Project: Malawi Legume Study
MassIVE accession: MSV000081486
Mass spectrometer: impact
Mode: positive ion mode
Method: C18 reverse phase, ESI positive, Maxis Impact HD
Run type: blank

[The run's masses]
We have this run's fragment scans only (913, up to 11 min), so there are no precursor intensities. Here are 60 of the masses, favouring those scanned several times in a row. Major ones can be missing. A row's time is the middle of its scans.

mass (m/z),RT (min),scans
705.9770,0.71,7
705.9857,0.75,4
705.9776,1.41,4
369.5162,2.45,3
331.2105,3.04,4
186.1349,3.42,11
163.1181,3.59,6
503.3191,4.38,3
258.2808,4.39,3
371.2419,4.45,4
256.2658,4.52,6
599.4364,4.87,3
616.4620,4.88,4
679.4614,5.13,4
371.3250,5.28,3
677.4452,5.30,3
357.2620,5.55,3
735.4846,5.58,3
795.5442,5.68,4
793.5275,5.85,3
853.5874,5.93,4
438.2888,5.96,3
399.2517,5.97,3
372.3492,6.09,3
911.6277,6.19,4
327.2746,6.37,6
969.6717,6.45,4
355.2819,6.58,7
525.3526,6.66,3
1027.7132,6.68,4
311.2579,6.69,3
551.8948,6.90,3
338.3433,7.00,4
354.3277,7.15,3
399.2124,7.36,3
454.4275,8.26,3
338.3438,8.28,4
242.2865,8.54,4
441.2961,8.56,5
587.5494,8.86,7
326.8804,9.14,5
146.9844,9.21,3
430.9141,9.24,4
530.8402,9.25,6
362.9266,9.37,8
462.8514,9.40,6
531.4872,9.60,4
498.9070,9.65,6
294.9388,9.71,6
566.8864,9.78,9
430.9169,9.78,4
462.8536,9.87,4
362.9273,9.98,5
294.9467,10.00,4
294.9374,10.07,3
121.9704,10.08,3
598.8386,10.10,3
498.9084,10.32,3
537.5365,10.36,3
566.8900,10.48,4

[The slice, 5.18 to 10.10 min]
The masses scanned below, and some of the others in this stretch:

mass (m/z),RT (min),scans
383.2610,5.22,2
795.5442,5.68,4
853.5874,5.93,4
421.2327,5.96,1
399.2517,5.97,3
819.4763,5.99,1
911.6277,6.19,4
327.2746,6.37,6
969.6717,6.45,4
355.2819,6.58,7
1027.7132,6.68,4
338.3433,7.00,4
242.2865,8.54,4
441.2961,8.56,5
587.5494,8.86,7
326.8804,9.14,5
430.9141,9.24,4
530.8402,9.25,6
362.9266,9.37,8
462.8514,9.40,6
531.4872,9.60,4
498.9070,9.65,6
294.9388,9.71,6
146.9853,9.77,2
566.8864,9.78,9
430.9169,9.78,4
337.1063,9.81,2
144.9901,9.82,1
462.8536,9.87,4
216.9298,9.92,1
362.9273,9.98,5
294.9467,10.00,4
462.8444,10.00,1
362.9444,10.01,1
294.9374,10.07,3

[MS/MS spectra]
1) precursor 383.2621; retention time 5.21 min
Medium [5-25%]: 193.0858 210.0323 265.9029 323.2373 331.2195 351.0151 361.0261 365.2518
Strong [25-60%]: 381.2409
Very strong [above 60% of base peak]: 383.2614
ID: Losses from the precursor: H2O to 365.2518. Formula: undetermined. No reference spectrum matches.

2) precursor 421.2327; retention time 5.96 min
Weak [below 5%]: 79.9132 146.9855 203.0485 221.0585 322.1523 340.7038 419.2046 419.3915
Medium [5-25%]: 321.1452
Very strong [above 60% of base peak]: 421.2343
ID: Ion C18H39NaO7P+, likely [M+Na]+ of C18H39O7P; structure open. Likely class: Organic phosphoric acids and derivatives.
Peak assignments: 146.9855: C4H4O4P+; 321.1452: C12H27NaO6P+ (loss of C6H12O); 421.2343: C18H39NaO7P+ precursor
Ranked candidates for C18H39O7P [M+Na]+: Tri(butoxyethyl)phosphate, CCCCOCCOP(=O)(OCCOCCCC)OCCOCCCC (16%); other (84%)

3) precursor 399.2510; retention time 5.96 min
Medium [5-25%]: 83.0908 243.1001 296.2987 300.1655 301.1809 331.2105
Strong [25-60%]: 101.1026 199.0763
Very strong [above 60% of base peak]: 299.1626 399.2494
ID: Appears at about the same time as scan 2, and together they fit one molecule, C18H39O7P, as [M+Na]+ there and [M+H]+ here. Tentatively Tri(butoxyethyl)phosphate, CCCCOCCOP(=O)(OCCOCCCC)OCCOCCCC or a related isomer (C18H39O7P, [M+H]+).

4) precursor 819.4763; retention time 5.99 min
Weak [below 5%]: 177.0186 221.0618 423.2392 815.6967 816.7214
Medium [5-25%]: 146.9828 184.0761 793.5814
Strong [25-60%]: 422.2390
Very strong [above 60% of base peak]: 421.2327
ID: Elutes with scan 3, and the two masses fit one molecule, C18H39O7P, as [M+H]+ there and [2M+Na]+ here. The ion is then C36H78NaO14P2+.

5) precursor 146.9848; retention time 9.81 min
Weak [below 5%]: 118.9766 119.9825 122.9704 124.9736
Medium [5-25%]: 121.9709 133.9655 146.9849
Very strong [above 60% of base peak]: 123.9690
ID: Reads as inorganic or metal-containing ion.

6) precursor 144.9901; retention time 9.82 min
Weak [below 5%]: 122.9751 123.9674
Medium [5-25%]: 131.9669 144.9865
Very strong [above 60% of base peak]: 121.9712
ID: Reads as inorganic or metal-containing ion.

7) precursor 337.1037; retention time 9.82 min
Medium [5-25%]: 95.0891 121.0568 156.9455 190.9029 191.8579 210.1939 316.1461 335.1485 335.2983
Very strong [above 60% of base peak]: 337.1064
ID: Best ion formula, uncertain: C18H18NaO5+. This scan alone may not settle the call.

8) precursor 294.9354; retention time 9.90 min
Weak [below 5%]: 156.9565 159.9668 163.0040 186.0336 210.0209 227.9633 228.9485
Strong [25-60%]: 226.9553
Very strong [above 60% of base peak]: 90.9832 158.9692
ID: Reads as inorganic or metal-containing ion.

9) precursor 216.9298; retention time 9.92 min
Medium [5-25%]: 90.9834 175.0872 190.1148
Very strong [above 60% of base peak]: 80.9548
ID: Reads as inorganic or metal-containing ion. This scan alone may not settle the call.

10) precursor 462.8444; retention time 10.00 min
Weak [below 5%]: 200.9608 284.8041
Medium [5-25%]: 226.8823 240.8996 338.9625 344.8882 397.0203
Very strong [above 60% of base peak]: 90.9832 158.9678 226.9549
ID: Reads as inorganic or metal-containing ion.

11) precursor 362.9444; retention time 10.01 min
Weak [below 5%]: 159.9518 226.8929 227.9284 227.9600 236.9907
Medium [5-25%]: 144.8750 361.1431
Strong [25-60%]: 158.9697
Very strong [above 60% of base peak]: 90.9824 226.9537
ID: Reads as inorganic or metal-containing ion. This scan alone may not settle the call.

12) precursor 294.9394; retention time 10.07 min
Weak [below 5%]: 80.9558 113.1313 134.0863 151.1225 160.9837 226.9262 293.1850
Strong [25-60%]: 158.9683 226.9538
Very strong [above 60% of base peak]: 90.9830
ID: Reads as salt cluster ion.

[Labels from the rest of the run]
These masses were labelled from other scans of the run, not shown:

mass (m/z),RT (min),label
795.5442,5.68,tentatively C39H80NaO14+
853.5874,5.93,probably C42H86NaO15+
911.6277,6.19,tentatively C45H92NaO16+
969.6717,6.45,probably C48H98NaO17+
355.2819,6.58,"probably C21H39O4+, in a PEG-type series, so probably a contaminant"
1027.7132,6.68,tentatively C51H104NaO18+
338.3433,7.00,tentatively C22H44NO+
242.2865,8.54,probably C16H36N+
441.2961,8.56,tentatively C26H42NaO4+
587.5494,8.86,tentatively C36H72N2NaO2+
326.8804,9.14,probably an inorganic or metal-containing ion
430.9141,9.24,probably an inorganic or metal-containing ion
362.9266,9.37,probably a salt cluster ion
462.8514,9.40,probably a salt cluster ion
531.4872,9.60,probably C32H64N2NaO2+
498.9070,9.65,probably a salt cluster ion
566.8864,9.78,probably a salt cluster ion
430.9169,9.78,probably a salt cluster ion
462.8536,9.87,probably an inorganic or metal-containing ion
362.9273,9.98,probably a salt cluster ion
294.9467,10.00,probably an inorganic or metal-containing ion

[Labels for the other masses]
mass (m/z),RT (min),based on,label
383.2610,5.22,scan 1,no label
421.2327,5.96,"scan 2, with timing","probably [M+Na]+ of the molecule that gives 399.2517 (tentatively Tri(butoxyethyl)phosphate or an isomer), usually a lab contaminant"
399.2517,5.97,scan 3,"tentatively Tri(butoxyethyl)phosphate or an isomer, C18H39O7P [M+H]+, usually a lab contaminant"
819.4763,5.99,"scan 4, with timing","probably [2M+Na]+ of the molecule that gives 399.2517 (tentatively Tri(butoxyethyl)phosphate or an isomer), usually a lab contaminant"
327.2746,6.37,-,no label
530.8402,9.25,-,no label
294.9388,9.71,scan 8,probably an inorganic or metal-containing ion
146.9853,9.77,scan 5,probably an inorganic or metal-containing ion
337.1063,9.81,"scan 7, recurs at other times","tentatively C18H18NaO5+ (perhaps background, or a peak's tail)"
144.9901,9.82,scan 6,probably an inorganic or metal-containing ion
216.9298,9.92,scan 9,probably an inorganic or metal-containing ion
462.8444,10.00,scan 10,probably an inorganic or metal-containing ion
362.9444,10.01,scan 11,probably an inorganic or metal-containing ion
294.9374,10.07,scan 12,probably a salt cluster ion

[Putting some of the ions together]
- At 5.97 min, 3 masses probably come from one molecule, tentatively Tri(butoxyethyl)phosphate or an isomer (C18H39O7P), usually a lab contaminant: 399.2517 [M+H]+, 421.2327 [M+Na]+ and 819.4763 [2M+Na]+.